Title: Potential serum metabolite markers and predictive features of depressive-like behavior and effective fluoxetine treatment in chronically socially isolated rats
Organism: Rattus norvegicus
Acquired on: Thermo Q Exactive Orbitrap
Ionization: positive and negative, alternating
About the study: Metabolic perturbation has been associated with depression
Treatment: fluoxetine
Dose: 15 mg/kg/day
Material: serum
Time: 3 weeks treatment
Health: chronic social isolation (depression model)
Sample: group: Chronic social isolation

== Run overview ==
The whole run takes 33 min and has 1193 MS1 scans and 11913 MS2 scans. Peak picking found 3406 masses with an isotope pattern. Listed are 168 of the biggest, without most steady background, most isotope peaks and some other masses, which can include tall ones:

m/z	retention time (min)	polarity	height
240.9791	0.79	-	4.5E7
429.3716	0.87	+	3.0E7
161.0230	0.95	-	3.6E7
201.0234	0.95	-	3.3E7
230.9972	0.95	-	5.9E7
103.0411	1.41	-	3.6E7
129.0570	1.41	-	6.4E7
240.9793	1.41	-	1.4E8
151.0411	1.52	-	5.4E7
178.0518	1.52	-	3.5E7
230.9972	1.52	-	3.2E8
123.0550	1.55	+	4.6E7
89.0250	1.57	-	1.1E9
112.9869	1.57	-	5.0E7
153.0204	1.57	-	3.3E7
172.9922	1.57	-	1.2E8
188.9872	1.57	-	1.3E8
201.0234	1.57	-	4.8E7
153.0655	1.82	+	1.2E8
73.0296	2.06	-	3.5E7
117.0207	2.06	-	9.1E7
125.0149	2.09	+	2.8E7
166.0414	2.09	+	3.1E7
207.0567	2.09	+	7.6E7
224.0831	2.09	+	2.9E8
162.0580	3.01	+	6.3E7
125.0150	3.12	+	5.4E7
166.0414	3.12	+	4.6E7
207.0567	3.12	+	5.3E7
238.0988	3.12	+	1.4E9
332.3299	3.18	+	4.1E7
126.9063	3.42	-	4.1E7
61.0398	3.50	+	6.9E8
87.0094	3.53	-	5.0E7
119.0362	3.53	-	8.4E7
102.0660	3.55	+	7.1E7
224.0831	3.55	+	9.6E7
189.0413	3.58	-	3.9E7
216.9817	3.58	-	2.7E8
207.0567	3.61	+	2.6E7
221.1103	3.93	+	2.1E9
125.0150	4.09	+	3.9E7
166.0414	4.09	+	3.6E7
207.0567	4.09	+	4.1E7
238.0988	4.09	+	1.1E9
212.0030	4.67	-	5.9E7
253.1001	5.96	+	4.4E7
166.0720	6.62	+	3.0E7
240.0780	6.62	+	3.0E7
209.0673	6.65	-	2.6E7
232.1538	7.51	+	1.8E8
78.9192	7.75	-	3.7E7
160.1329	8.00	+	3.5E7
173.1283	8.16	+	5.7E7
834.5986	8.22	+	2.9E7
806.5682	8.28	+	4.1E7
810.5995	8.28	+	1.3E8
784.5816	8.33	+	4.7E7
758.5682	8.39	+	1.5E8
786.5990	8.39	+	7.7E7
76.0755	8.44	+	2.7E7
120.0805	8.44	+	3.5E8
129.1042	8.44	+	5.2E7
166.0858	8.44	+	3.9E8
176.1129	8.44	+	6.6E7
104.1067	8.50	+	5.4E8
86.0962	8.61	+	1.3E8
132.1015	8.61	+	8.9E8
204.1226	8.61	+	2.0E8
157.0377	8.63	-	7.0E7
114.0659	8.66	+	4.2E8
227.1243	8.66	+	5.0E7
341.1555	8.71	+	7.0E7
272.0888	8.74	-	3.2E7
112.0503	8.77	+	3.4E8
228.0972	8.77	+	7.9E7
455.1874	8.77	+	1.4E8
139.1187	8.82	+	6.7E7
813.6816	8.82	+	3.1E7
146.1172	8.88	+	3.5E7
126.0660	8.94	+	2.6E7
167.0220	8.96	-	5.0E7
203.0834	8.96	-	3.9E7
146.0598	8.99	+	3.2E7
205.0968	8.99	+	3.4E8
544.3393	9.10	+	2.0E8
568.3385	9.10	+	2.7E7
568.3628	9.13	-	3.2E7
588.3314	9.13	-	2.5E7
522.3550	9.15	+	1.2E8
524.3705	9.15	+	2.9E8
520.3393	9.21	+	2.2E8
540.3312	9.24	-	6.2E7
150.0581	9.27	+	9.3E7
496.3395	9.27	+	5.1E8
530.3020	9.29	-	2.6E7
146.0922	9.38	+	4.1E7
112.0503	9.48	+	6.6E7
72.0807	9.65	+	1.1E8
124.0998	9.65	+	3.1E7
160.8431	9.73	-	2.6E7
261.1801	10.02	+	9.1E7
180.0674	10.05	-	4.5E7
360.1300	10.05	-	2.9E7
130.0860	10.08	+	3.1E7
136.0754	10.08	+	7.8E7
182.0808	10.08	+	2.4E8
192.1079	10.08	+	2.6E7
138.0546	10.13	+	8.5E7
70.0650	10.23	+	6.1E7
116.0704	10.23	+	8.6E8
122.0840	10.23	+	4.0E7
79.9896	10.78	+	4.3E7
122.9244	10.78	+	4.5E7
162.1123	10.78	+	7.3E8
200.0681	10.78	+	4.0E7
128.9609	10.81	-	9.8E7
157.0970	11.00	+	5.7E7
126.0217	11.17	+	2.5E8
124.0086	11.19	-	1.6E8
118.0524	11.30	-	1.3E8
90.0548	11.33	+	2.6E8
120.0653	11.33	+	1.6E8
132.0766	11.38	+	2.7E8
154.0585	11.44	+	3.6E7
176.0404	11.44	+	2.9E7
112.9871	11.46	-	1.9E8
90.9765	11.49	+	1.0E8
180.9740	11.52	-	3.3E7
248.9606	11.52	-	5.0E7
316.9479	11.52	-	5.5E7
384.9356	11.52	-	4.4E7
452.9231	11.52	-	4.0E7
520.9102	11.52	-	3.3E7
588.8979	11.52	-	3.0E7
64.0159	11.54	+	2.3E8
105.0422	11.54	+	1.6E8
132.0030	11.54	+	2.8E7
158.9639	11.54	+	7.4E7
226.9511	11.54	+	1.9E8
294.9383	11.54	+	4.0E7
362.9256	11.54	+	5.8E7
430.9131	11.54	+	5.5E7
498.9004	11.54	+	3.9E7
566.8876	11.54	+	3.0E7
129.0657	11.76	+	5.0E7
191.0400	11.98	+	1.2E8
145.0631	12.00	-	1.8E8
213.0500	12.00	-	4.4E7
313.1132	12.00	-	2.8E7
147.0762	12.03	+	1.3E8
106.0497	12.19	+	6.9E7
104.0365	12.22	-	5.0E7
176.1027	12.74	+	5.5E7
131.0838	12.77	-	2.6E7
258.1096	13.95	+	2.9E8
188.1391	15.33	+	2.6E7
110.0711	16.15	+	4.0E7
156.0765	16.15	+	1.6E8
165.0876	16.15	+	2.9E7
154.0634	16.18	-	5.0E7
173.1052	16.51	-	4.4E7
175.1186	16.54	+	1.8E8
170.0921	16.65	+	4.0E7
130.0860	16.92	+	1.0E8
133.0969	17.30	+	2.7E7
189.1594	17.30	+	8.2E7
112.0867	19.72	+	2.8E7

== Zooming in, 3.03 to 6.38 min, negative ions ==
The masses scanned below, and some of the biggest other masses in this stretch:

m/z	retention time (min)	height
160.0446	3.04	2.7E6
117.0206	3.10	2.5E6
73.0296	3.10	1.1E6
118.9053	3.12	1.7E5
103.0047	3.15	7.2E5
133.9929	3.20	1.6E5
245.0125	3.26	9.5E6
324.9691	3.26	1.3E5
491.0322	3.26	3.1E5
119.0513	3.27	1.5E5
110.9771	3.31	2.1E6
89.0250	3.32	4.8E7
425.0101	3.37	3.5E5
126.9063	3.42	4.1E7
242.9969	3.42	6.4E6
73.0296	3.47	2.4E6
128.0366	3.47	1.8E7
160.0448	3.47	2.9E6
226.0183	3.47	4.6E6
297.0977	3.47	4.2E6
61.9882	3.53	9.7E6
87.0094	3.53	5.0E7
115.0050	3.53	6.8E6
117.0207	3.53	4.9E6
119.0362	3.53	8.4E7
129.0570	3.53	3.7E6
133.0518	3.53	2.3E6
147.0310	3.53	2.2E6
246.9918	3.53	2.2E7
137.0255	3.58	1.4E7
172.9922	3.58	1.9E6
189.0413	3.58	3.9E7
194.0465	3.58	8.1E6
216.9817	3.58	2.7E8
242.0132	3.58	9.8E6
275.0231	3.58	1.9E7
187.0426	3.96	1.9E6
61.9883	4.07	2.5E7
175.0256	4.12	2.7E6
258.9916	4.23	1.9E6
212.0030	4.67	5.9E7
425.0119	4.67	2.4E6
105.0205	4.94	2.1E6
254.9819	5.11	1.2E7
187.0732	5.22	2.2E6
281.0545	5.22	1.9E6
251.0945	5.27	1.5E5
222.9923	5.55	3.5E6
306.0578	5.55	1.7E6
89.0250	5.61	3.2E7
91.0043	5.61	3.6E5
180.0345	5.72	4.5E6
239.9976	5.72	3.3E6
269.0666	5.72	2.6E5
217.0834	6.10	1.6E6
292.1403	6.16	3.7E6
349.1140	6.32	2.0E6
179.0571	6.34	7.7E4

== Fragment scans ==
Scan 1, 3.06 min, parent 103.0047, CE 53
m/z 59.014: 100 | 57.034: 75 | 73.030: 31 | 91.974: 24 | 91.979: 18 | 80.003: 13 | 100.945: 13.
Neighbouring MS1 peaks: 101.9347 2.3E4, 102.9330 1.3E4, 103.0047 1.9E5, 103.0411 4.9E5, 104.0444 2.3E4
Unknown. The spectrum may be mixed.

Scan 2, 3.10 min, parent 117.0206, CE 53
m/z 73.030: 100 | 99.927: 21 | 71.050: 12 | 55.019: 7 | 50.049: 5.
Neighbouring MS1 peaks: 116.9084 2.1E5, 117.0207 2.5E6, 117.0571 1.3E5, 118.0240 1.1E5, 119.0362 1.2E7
No confident match or formula.

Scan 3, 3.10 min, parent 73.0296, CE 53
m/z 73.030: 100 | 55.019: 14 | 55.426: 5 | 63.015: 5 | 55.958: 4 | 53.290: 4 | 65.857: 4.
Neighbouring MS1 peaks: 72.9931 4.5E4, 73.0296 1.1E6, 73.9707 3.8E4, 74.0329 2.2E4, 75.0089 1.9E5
Mass differences fit H2O to 55.019. Tentative composition C3H5O2-.

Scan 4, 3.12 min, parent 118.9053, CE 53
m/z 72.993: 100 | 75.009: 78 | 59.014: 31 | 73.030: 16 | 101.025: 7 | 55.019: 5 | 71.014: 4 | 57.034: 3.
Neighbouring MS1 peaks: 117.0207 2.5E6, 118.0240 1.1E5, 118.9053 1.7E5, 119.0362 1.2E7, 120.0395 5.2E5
Unknown. The spectrum may be mixed.

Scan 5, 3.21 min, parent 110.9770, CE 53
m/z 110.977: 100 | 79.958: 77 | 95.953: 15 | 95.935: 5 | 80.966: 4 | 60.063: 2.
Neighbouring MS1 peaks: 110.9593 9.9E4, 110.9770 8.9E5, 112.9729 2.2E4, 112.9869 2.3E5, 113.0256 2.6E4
Likely inorganic or metal-containing ion. Estimated probability 0.80.

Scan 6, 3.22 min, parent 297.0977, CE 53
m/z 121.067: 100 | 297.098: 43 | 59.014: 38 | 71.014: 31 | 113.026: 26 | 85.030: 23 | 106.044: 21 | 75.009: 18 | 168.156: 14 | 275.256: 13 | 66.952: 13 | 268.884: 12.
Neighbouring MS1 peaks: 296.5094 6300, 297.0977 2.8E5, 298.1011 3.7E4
Mass differences fit C6H8O6 to 121.067. Peaks explained: 71.014 C3H3O2-, 59.014 C2H3O2-. C14H17O7-; most likely C14H18O7 as [M-H]-. No structure assigned. Much of the strong signal is not assigned to this ion.

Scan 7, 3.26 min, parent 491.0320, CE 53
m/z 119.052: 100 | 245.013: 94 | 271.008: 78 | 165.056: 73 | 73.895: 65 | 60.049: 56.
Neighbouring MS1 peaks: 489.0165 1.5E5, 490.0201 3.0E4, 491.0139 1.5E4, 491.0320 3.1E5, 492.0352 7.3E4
Tentative composition C18H19O12S2-. This ion alone may not settle the call. Estimated probability 0.63.

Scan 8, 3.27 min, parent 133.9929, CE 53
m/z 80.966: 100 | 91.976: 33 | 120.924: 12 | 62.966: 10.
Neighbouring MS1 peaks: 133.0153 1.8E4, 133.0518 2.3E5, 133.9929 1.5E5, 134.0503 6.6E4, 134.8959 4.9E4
Likely inorganic or metal-containing ion. Estimated probability 0.65.

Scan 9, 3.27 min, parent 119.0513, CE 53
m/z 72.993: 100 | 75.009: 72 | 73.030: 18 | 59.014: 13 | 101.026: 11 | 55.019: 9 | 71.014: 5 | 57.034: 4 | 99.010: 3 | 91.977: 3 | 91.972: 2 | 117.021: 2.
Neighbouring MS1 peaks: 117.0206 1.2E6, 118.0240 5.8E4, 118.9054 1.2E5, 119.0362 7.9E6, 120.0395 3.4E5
No confident match or formula. The spectrum may be mixed.

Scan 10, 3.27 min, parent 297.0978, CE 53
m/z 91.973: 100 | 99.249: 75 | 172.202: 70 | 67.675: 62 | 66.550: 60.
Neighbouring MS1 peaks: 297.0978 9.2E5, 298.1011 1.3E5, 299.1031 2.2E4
Tentative composition C14H17O7-. This scan alone may not settle the call. Much of the strong signal is not assigned to this ion.

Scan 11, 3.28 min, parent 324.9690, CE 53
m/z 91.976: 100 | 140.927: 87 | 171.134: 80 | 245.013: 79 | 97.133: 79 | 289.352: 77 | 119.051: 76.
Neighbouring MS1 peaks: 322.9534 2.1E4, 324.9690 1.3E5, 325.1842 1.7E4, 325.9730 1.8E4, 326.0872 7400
Mass differences fit SO3 to 245.013. Ion formula C9H9O9S2-; adduct and structure open. This scan alone may not settle the call. Much of the strong signal is not assigned to this ion.

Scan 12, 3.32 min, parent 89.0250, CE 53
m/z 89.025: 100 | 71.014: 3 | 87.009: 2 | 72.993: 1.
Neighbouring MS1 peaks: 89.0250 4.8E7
Mass differences fit H2O to 71.014. Fragments: 72.993 C2HO3-, 71.014 C3H3O2-. C3H5O3-; most likely C3H6O3 as [M-H]-. No structure assigned. Estimated probability 0.84.
Ranked candidates for C3H6O3 [M-H]-: 12% Lactic acid, CC(O)C(=O)O; 8% 1,1-dihydroxypropan-2-one, CC(=O)C(O)O; 6% Dihydroxyacetone, O=C(CO)CO; 5% prop-2-ene-1,1,2-triol, C=C(O)C(O)O; 4% 3,3-dihydroxypropanal, O=CCC(O)O; 65% other

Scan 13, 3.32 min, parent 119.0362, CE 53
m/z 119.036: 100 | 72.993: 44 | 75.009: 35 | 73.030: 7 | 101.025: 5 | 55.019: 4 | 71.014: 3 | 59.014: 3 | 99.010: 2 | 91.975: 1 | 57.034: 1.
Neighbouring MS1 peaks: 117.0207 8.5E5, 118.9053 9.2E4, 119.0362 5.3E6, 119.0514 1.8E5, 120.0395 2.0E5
Mass differences fit H2O to 101.025.

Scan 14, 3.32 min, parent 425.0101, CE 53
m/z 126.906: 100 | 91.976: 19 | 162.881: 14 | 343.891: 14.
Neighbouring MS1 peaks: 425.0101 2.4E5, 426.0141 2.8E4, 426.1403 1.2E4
Likely inorganic or metal-containing ion. Estimated probability 0.65.

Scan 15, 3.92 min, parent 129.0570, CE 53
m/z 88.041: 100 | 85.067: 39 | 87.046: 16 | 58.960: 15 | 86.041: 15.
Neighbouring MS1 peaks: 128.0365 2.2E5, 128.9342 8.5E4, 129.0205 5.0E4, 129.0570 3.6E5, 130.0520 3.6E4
Mass differences fit C2H2O to 87.046, CO2 to 85.067.

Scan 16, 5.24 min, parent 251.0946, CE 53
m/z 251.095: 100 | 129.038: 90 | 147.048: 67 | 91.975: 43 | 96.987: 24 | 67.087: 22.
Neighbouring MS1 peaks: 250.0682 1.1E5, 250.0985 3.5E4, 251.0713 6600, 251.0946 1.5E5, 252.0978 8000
Candidate ion formulas, none certain: C10H19O5S-, score 0.19.

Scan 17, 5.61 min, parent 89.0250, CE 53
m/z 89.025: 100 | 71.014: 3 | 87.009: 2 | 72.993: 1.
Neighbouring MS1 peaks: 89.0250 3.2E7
Mass differences fit H2O to 71.014. Assigned product ions: 72.993 C2HO3-, 71.014 C3H3O2-. C3H5O3-; most likely C3H6O3 as [M-H]-. No structure assigned. Estimated probability 0.84.
Ranked candidates for C3H6O3 [M-H]-: 12% Lactic acid, CC(O)C(=O)O; 8% 1,1-dihydroxypropan-2-one, CC(=O)C(O)O; 6% Dihydroxyacetone, O=C(CO)CO; 5% prop-2-ene-1,1,2-triol, C=C(O)C(O)O; 4% 3,3-dihydroxypropanal, O=CCC(O)O; 65% other

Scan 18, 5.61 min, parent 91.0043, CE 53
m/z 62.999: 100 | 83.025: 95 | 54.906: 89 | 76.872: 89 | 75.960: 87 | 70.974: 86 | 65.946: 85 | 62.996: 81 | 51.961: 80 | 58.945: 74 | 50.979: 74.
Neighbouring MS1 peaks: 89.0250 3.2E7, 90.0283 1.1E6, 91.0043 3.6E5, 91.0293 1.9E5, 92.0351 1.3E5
Likely inorganic or metal-containing ion. Estimated probability 0.65.

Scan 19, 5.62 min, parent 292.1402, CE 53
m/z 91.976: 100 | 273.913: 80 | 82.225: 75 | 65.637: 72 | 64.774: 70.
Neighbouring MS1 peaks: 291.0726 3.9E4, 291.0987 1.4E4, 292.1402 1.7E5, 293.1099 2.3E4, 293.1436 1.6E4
Tentative composition C12H22NO7-. This scan alone may not settle the call. Much of the strong signal is not assigned to this ion.

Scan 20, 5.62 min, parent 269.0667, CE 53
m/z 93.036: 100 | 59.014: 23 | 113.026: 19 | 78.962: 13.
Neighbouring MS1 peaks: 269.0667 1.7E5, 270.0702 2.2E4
Mass differences fit C6H8O6 to 93.036. Fragments: 113.026 C5H5O3-, 93.036 C6H5O-, 59.014 C2H3O2-. Tentative composition C12H13O7-. Estimated probability 0.86.
Ranked candidates for C12H14O7 [M-H]-: 13% Phenyl glucuronide, O=C(O)C1OC(Oc2ccccc2)C(O)C(O)C1O; 87% other

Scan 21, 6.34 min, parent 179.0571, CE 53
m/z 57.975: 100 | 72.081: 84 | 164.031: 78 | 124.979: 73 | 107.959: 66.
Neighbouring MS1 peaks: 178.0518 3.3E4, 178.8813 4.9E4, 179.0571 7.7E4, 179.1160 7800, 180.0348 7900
Tentative composition C7H7N4O2-. Much of the strong signal is not assigned to this ion.

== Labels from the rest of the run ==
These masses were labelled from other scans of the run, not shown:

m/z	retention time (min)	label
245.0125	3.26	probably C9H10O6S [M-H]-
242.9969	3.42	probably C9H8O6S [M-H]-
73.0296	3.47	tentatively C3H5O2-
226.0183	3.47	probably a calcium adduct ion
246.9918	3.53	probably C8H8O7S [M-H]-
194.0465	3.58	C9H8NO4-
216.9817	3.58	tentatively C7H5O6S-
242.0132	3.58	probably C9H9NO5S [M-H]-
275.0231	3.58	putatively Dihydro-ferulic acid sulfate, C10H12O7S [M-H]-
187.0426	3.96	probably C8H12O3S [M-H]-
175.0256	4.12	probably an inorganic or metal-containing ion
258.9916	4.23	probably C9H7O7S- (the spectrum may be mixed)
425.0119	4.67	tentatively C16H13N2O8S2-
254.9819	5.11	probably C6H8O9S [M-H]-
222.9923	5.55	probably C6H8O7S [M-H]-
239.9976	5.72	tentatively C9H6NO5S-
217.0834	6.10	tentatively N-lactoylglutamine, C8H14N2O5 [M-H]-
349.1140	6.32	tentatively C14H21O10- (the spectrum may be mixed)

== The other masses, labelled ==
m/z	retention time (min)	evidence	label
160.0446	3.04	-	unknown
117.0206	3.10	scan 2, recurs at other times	unknown (perhaps background, or a peak's tail)
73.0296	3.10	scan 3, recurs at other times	tentatively C3H5O2- (perhaps background, or a peak's tail)
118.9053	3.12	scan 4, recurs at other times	unknown (perhaps background, or a peak's tail)
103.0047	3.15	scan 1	unknown
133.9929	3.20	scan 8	probably an inorganic or metal-containing ion
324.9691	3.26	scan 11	probably C9H9O9S2- (the spectrum may be mixed)
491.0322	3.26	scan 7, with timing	probably [2M-H]- of the molecule that gives 245.0125 (C9H10O6S)
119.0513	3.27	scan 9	unknown
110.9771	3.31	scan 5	probably an inorganic or metal-containing ion
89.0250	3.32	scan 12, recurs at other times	probably C3H6O3 [M-H]- (perhaps background, or a peak's tail)
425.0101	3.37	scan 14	probably an inorganic or metal-containing ion
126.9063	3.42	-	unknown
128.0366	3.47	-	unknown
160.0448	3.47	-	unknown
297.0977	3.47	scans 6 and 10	probably C14H18O7 [M-H]- (the spectrum may be mixed)
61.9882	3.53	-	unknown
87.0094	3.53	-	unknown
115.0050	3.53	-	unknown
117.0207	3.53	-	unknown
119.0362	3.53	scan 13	unknown
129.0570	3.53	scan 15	unknown
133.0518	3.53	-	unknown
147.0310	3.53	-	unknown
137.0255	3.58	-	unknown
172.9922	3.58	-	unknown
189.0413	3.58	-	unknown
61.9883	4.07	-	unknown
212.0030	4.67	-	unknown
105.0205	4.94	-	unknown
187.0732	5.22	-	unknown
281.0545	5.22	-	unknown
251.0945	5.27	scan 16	unknown
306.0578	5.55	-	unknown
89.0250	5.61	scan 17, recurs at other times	probably C3H6O3 [M-H]- (perhaps background, or a peak's tail)
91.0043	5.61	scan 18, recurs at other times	probably an inorganic or metal-containing ion (perhaps background, or a peak's tail)
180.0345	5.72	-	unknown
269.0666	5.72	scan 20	tentatively C12H13O7-
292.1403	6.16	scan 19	tentatively C12H22NO7- (the spectrum may be mixed)
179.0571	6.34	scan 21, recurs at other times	tentatively C7H7N4O2- (the spectrum may be mixed) (perhaps background, or a peak's tail)

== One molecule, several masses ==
- At 3.26 min, 2 masses probably come from one molecule, C9H10O6S: 245.0125 [M-H]- and 491.0322 [2M-H]-.